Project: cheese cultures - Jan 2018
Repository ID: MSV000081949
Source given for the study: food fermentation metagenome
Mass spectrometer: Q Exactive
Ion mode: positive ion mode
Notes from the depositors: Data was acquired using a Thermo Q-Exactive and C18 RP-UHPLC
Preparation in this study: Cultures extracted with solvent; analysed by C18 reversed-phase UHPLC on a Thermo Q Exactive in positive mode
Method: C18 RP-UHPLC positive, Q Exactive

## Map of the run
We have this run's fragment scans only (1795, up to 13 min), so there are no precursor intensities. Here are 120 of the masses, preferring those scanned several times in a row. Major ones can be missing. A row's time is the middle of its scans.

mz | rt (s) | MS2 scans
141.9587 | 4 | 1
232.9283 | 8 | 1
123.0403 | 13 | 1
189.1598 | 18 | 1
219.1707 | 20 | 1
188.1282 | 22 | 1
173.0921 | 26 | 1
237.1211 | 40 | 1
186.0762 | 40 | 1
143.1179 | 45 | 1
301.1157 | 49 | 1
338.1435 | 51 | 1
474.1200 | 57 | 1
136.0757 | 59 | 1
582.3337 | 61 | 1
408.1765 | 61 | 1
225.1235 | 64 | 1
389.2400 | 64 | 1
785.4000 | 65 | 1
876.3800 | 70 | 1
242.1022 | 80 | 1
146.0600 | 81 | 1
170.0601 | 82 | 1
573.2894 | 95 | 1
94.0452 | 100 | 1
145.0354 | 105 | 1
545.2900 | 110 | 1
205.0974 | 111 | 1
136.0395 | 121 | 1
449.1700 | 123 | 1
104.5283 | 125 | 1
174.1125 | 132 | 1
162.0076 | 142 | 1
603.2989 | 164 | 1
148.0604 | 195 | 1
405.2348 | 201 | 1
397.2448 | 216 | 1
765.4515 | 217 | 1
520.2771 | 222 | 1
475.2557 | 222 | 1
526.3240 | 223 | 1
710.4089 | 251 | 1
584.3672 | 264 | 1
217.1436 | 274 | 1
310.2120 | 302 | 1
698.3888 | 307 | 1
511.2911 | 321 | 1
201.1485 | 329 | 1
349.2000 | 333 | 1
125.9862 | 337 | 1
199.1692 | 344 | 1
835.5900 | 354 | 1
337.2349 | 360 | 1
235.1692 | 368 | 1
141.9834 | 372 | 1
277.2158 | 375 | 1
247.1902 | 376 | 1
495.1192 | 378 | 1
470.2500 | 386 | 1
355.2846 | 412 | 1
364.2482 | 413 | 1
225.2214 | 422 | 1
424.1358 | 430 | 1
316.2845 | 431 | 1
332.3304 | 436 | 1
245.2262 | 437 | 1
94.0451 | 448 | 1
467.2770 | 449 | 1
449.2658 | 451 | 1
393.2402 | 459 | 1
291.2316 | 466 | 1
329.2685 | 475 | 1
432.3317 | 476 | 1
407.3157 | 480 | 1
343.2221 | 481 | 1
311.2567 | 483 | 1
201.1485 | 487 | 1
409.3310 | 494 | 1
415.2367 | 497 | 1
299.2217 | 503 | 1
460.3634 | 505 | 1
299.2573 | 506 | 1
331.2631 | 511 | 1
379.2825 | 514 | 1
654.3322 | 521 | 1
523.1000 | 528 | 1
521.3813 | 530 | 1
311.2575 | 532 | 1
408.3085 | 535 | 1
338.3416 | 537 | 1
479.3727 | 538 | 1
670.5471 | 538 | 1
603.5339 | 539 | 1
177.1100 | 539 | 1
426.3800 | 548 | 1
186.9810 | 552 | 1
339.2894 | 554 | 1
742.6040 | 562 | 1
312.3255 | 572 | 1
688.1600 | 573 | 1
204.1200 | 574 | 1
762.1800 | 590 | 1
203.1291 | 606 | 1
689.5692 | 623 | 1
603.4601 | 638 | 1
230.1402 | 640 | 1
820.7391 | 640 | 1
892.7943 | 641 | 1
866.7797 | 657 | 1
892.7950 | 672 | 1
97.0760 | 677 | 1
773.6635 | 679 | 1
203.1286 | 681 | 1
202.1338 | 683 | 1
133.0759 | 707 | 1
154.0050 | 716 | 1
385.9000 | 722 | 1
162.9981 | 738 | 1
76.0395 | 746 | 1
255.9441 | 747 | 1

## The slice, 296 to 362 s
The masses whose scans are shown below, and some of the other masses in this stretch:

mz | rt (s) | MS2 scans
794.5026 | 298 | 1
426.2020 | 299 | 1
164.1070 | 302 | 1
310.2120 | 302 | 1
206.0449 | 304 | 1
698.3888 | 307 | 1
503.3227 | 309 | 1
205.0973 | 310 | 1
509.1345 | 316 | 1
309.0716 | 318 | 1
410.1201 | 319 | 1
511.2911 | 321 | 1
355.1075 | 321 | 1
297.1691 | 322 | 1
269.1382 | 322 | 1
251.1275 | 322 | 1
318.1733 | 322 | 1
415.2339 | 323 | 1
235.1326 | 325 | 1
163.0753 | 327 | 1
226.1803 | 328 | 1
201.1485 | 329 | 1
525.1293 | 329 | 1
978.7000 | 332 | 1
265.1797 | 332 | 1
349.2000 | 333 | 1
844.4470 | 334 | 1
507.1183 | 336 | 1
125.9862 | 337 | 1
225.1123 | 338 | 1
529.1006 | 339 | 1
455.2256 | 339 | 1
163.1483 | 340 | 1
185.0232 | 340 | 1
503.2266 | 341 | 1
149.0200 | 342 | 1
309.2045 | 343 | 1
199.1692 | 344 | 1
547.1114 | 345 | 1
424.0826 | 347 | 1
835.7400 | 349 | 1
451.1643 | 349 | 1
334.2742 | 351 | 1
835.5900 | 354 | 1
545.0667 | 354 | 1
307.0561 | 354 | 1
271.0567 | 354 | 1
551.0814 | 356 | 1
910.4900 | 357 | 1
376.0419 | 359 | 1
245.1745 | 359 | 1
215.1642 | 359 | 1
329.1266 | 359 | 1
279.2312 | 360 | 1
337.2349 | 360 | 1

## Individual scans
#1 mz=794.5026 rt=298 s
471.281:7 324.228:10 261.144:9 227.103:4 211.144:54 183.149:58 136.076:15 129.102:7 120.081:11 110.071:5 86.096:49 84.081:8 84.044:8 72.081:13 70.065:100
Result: Likely formula C39H67N7O10 ([M+H]+, ion C39H68N7O10+). Confidence 0.95. Likely class: Polypeptides.
Annotated peaks: 471.281 C22H39N4O7+; 324.228 C17H30N3O3+; 261.144 C11H21N2O5+; 211.144 C11H19N2O2+; 183.149 C10H19N2O+; 136.076 C8H10NO+; 129.102 C6H13N2O+; 120.081 C8H10N+; 110.071 C5H8N3+; 86.096 C5H12N+; 84.081 C5H10N+; 84.044 C4H6NO+; 72.081 C4H10N+; 70.065 C4H8N+

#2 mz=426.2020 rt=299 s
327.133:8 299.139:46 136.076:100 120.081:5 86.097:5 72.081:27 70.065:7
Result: Ion formula probably C23H28N3O5+. Confidence 0.75.
Annotated peaks: 327.133 C18H19N2O4+ loss of C5H9NO; 299.139 C17H19N2O3+ loss of C6H9NO2; 136.076 C8H10NO+; 120.081 C8H10N+; 86.097 C5H12N+; 72.081 C4H10N+; 70.065 C4H8N+

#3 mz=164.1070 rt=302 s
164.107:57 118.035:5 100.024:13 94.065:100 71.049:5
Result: Likely formula C10H13NO ([M+H]+, ion C10H14NO+). Confidence 0.95.
Annotated peaks: 164.107 precursor; 94.065 C6H8N+ loss of C4H6O; 71.049 C4H7O+ loss of C6H7N

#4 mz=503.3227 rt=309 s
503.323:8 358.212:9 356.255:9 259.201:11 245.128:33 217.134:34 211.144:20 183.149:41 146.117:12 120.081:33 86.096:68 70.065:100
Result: Likely formula C27H42N4O5 ([M+H]+, ion C27H43N4O5+). Confidence 0.98. Likely class: Polypeptides.
Annotated peaks: 503.323 precursor; 358.212 C20H28N3O3+ loss of C7H15NO2; 356.255 C18H34N3O4+ loss of C9H9NO; 259.201 C13H27N2O3+; 245.128 C14H17N2O2+; 217.134 C13H17N2O+; 211.144 C11H19N2O2+; 183.149 C10H19N2O+; 146.117 C7H16NO2+; 120.081 C8H10N+; 86.096 C5H12N+; 70.065 C4H8N+

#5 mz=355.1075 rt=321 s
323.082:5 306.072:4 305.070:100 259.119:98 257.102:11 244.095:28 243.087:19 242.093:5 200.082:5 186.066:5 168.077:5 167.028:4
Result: Likely formula C14H18N4O5S ([M+H]+, ion C14H19N4O5S+). Confidence 0.97.
Annotated peaks: 323.082 C13H15N4O4S+ loss of CH4O; 305.070 C13H13N4O3S+; 259.119 C13H15N4O2+ loss of CH4O3S; 257.102 C13H13N4O2+; 244.095 C12H12N4O2+•; 243.087 C12H11N4O2+; 242.093 C13H12N3O2+; 200.082 C11H10N3O+ loss of C3H9NO4S; 186.066 C10H8N3O+ loss of C4H11NO4S; 168.077 C7H10N3O2+ loss of C7H9NO3S; 167.028 C7H7N2OS+ loss of C7H12N2O4

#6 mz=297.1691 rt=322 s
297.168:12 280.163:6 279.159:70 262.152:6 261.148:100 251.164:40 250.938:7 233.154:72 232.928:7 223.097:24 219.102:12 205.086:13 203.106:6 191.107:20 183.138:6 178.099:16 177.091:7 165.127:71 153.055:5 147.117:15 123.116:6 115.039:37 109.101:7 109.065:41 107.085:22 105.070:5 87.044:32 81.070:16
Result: The ion is C16H25O5+. Confidence 0.99.
Annotated peaks: 297.168 precursor; 279.159 C16H23O4+ loss of H2O; 261.148 C16H21O3+ loss of 2 H2O; 251.164 C15H23O3+ loss of CH2O2; 233.154 C15H21O2+ loss of CH2O2 + H2O; 223.097 C12H15O4+ loss of C4H10O; 219.102 C13H15O3+; 203.106 C13H15O2+; 191.107 C12H15O2+ loss of C4H10O3; 183.138 C11H19O2+ loss of C5H6O3; 178.099 C11H14O2+•; 177.091 C11H13O2+ loss of C5H12O3; 165.127 C11H17O+ loss of C5H8O4; 153.055 C8H9O3+ loss of C8H16O2; 147.117 C11H15+ loss of C5H10O5; 123.116 C9H15+ loss of C7H10O5; 115.039 C5H7O3+ loss of C11H18O2; 109.101 C8H13+ loss of C8H12O5; 109.065 C7H9O+ loss of C9H16O4; 107.085 C8H11+ loss of C8H14O5; 105.070 C8H9+ loss of C8H16O5; 87.044 C4H7O2+; 81.070 C6H9+

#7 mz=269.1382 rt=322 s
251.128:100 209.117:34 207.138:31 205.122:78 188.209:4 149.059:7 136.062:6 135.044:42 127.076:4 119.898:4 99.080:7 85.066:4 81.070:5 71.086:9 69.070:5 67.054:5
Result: The ion is C14H21O5+. Confidence 0.95.
Annotated peaks: 251.128 C14H19O4+ loss of H2O; 209.117 C12H17O3+ loss of C2H4O2; 207.138 C13H19O2+ loss of CH2O3; 205.122 C13H17O2+ loss of CH2O2 + H2O; 149.059 C9H9O2+ loss of C5H12O3; 135.044 C8H7O2+ loss of C6H14O3; 127.076 C7H11O2+ loss of C7H10O3; 99.080 C6H11O+ loss of C8H10O4; 81.070 C6H9+ loss of C8H12O5; 71.086 C5H11+ loss of C9H10O5; 69.070 C5H9+; 67.054 C5H7+

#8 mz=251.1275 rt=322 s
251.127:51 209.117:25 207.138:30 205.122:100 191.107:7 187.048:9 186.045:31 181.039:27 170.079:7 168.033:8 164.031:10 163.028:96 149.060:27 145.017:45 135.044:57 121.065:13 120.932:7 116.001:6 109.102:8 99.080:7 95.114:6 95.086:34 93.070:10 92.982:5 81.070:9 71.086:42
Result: The ion is C14H19O4+. Confidence 0.98.
Annotated peaks: 251.127 precursor; 209.117 C12H17O3+ loss of C2H2O; 207.138 C13H19O2+ loss of CO2; 205.122 C13H17O2+ loss of CH2O2; 191.107 C12H15O2+ loss of C2H4O2; 149.060 C9H9O2+ loss of C5H10O2; 135.044 C8H7O2+ loss of C6H12O2; 121.065 C8H9O+ loss of C6H10O3; 109.102 C8H13+ loss of C6H6O4; 99.080 C6H11O+ loss of C8H8O3; 95.086 C7H11+ loss of C7H8O4; 93.070 C7H9+ loss of C7H10O4; 81.070 C6H9+ loss of C8H10O4; 71.086 C5H11+ loss of C9H8O4

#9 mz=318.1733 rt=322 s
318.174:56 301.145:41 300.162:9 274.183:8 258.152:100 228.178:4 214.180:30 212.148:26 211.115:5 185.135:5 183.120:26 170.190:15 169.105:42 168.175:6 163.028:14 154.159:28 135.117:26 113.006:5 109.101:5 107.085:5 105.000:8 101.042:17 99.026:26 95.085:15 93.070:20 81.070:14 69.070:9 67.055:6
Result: Likely formula C15H27NO4S ([M+H]+, ion C15H28NO4S+). Confidence 0.83. Likely class: Carboxylic acids and derivatives.
Ranked candidates for C15H27NO4S [M+H]+: CCCCCCCCCC1(CC(=O)O)NC(C(=O)O)CS1 (in silico) (0.13); something else (0.87)
Annotated peaks: 318.174 precursor; 300.162 C15H26NO3S+ loss of H2O; 274.183 C14H28NO2S+ loss of CO2; 258.152 C13H24NO2S+ loss of C2H4O2; 228.178 C13H26NS+ loss of C2H2O4; 214.180 C12H24NO2+ loss of C3H4O2S; 211.115 C12H19OS+ loss of C3H9NO3; 183.120 C11H19S+ loss of C4H9NO4; 170.190 C11H24N+ loss of C4H4O4S; 169.105 C10H17S+ loss of C5H11NO4; 168.175 C11H22N+ loss of C4H6O4S; 154.159 C10H20N+ loss of C5H8O4S; 135.117 C10H15+ loss of C5H13NO4S; 113.006 C5H5OS+; 109.101 C8H13+; 107.085 C8H11+; 105.000 C3H5O2S+; 101.042 C5H9S+; 99.026 C5H7S+; 95.085 C7H11+; 93.070 C7H9+; 81.070 C6H9+; 69.070 C5H9+; 67.055 C5H7+

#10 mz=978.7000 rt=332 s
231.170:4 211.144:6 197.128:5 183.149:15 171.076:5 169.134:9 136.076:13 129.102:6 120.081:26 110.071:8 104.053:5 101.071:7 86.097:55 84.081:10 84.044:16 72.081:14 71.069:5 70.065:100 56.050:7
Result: By mass alone: 171.076 C7H11N2O3+, 169.134 C9H17N2O+, 136.076 C8H10NO+, 120.081 C8H10N+, 110.071 C5H8N3+, 101.071 C4H9N2O+, 86.097 C5H12N+, 84.081 C5H10N+, 84.044 C4H6NO+, 72.081 C4H10N+, 70.065 C4H8N+, 56.050 C3H6N+.

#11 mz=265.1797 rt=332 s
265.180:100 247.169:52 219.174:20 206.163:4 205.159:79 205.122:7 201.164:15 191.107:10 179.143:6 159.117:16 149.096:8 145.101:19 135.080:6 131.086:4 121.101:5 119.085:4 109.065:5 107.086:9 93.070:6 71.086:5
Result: The ion is C16H25O3+. Confidence 1.00.
Annotated peaks: 265.180 precursor; 247.169 C16H23O2+ loss of H2O; 219.174 C15H23O+ loss of CH2O2; 205.159 C14H21O+ loss of C2H4O2; 205.122 C13H17O2+ loss of C3H8O; 201.164 C15H21+ loss of CH2O2 + H2O; 191.107 C12H15O2+ loss of C4H10O; 179.143 C12H19O+ loss of C4H6O2; 159.117 C12H15+ loss of C4H10O3; 149.096 C10H13O+ loss of C6H12O2; 145.101 C11H13+ loss of C5H12O3; 135.080 C9H11O+ loss of C7H14O2; 131.086 C10H11+ loss of C6H14O3; 121.101 C9H13+ loss of C7H12O3; 119.085 C9H11+ loss of C7H14O3; 109.065 C7H9O+ loss of C9H16O2; 107.086 C8H11+ loss of C8H14O3; 93.070 C7H9+ loss of C9H16O3; 71.086 C5H11+ loss of C11H14O3

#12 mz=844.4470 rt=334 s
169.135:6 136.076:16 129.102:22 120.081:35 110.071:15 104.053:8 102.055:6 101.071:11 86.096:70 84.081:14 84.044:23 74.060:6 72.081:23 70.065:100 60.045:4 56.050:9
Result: By mass alone: 136.076 C8H10NO+, 129.102 C6H13N2O+, 120.081 C8H10N+, 110.071 C5H8N3+, 102.055 C4H8NO2+, 101.071 C4H9N2O+, 86.096 C5H12N+, 84.081 C5H10N+, 84.044 C4H6NO+, 74.060 C3H8NO+, 72.081 C4H10N+, 70.065 C4H8N+, 56.050 C3H6N+.

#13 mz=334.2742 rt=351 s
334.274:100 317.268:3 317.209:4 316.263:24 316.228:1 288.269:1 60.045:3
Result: Ranked ion formulas (unconfirmed): C21H36NO2+ 0.93. Top candidate: [M+H]+ of C21H35NO2. Under C21H36NO2+: fragment formulas: 316.263 C21H34NO+, 288.269 C20H34N+, 60.045 C2H6NO+. Mass differences fit H2O to 316.263.

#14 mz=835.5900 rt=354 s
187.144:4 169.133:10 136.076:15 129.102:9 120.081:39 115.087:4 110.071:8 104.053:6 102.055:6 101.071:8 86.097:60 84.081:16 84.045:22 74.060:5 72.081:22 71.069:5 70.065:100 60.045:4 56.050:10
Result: By mass alone: 169.133 C9H17N2O+, 136.076 C8H10NO+, 129.102 C6H13N2O+, 120.081 C8H10N+, 110.071 C5H8N3+, 102.055 C4H8NO2+, 101.071 C4H9N2O+, 86.097 C5H12N+, 84.081 C5H10N+, 84.045 C4H6NO+, 74.060 C3H8NO+, 72.081 C4H10N+, 70.065 C4H8N+, 56.050 C3H6N+.

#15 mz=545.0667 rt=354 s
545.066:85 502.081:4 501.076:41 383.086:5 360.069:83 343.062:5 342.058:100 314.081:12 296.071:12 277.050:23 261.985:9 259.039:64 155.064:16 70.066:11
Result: Mass differences fit CO2 to 501.076. By mass alone: 70.066 C4H8N+.

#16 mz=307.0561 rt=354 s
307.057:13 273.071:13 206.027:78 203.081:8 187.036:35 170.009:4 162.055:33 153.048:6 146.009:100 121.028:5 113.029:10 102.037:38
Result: Ion formula probably C14H15N2O2S2+. Confidence 0.50.
Annotated peaks: 307.057 precursor; 206.027 C10H8NO2S+ loss of C4H7NS; 203.081 C11H11N2O2+ loss of C3H4S2; 187.036 C7H11N2S2+ loss of C7H4O2; 170.009 C7H8NS2+ loss of C7H7NO2; 162.055 C9H8NO2+ loss of C5H7NS2; 153.048 C7H9N2S+ loss of C7H6O2S; 146.009 C5H8NS2+ loss of C9H7NO2; 121.028 C7H5O2+ loss of C7H10N2S2; 102.037 C4H8NS+

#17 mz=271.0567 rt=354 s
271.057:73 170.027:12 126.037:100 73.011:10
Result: Ranked ion formulas (unconfirmed): C11H15N2O2S2+ 0.89. Top candidate: [M+H]+ of C11H14N2O2S2. Under C11H15N2O2S2+: fragments: 170.027 C7H8NO2S+, 126.037 C6H8NS+, 73.011 C3H5S+.

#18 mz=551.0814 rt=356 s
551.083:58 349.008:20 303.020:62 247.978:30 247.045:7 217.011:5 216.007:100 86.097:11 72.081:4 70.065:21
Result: By mass alone: 86.097 C5H12N+, 70.065 C4H8N+.

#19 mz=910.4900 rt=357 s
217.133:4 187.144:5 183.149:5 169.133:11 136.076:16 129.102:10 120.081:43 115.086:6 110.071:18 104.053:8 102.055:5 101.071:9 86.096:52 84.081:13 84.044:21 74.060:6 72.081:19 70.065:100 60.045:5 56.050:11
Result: By mass alone: 169.133 C9H17N2O+, 136.076 C8H10NO+, 129.102 C6H13N2O+, 120.081 C8H10N+, 115.086 C5H11N2O+, 110.071 C5H8N3+, 101.071 C4H9N2O+, 86.096 C5H12N+, 84.081 C5H10N+, 84.044 C4H6NO+, 74.060 C3H8NO+, 72.081 C4H10N+, 70.065 C4H8N+, 60.045 C2H6NO+, 56.050 C3H6N+.

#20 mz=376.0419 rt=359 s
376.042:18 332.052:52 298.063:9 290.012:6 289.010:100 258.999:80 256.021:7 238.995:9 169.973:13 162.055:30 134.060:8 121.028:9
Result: Ranked ion formulas (unconfirmed): C16H14N3O4S2+ 0.75. Top candidate: [M+H]+ of C16H13N3O4S2. Under C16H14N3O4S2+: fragment formulas: 332.052 C15H14N3O2S2+, 298.063 C15H12N3O2S+, 289.010 C13H9N2O2S2+, 258.999 C12H7N2OS2+, 256.021 C9H10N3O2S2+, 238.995 C9H7N2O2S2+, 169.973 C6H4NOS2+, 162.055 C9H8NO2+, 134.060 C8H8NO+, 121.028 C7H5O2+. Mass differences fit CO2 to 332.052.

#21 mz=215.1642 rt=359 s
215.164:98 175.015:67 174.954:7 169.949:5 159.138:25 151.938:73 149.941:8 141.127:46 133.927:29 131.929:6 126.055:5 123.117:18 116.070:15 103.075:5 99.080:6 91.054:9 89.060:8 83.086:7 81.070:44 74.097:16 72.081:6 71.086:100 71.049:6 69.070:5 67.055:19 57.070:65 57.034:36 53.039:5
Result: Tentatively the lipid MG 9:0 (C12H24O4, [M+H-H2O]+). Confidence 0.59.
Annotated peaks: 215.164 precursor; 159.138 C9H19O2+ loss of C3H4O; 141.127 C9H17O+ loss of C3H6O2; 123.117 C9H15+ loss of C3H8O3; 103.075 C5H11O2+ loss of C7H12O; 99.080 C6H11O+ loss of C6H12O2; 91.054 C7H7+; 83.086 C6H11+ loss of C6H12O3; 81.070 C6H9+ loss of C6H14O3; 71.086 C5H11+ loss of C7H12O3; 71.049 C4H7O+ loss of C8H16O2; 69.070 C5H9+ loss of C7H14O3; 67.055 C5H7+ loss of C7H16O3; 57.070 C4H9+ loss of C8H14O3; 57.034 C3H5O+ loss of C9H18O2; 53.039 C4H5+ loss of C8H18O3

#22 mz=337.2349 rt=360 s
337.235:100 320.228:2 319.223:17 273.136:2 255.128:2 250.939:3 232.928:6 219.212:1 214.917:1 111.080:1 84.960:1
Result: Likely formula C18H34O4 ([M+Na]+, ion C18H34NaO4+). Confidence 0.73.
Annotated peaks: 337.235 precursor; 319.223 C18H32NaO3+ loss of H2O; 111.080 C7H11O+

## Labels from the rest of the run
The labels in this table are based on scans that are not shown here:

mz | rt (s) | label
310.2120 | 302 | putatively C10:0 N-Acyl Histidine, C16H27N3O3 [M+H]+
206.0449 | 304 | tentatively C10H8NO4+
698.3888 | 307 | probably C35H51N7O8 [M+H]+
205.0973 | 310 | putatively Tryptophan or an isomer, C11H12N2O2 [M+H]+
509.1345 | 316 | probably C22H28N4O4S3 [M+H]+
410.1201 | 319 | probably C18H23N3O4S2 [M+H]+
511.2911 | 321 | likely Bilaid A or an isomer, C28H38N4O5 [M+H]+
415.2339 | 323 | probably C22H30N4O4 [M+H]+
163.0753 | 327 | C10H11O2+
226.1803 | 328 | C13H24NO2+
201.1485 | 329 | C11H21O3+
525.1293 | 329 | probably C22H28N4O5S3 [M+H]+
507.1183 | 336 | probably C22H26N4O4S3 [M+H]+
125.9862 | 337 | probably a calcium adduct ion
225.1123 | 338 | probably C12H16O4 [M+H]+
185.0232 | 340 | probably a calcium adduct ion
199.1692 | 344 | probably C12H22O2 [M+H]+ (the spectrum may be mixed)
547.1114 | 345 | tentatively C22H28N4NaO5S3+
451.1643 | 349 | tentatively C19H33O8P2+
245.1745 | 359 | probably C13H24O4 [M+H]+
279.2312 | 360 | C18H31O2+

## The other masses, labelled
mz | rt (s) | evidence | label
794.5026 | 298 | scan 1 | probably C39H67N7O10 [M+H]+
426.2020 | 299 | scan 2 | tentatively C23H28N3O5+
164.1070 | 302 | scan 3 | probably C10H13NO [M+H]+
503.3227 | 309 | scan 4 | probably C27H42N4O5 [M+H]+
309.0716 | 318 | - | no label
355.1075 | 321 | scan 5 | probably C14H18N4O5S [M+H]+
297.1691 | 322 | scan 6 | C16H25O5+
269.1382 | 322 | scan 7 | C14H21O5+
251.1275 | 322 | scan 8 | C14H19O4+
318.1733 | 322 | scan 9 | probably C15H27NO4S [M+H]+
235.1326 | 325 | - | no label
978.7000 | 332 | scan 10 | no label
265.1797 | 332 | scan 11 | C16H25O3+
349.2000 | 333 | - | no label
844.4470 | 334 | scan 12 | no label
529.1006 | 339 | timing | probably [M+Na]+ of the molecule that gives 507.1183 (C22H26N4O4S3)
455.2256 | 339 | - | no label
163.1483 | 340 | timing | probably [M+H-2H2O]+ of the molecule that gives 199.1692 (C12H22O2)
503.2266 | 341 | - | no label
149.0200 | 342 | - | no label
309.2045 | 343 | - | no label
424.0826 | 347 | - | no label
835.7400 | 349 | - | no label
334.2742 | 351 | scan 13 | no label
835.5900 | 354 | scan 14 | no label
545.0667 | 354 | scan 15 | no label
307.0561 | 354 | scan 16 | tentatively C14H15N2O2S2+
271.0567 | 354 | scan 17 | no label
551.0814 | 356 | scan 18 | no label
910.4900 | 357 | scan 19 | no label
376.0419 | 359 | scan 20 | no label
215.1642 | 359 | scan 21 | tentatively MG 9:0, C12H24O4 [M+H-H2O]+
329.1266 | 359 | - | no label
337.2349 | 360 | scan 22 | probably C18H34O4 [M+Na]+

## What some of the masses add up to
- At 336 s, 2 masses probably come from one molecule, C22H26N4O4S3: 507.1183 [M+H]+ and 529.1006 [M+Na]+.
- At 344 s, 2 masses probably come from one molecule, C12H22O2: 199.1692 [M+H]+ and 163.1483 [M+H-2H2O]+.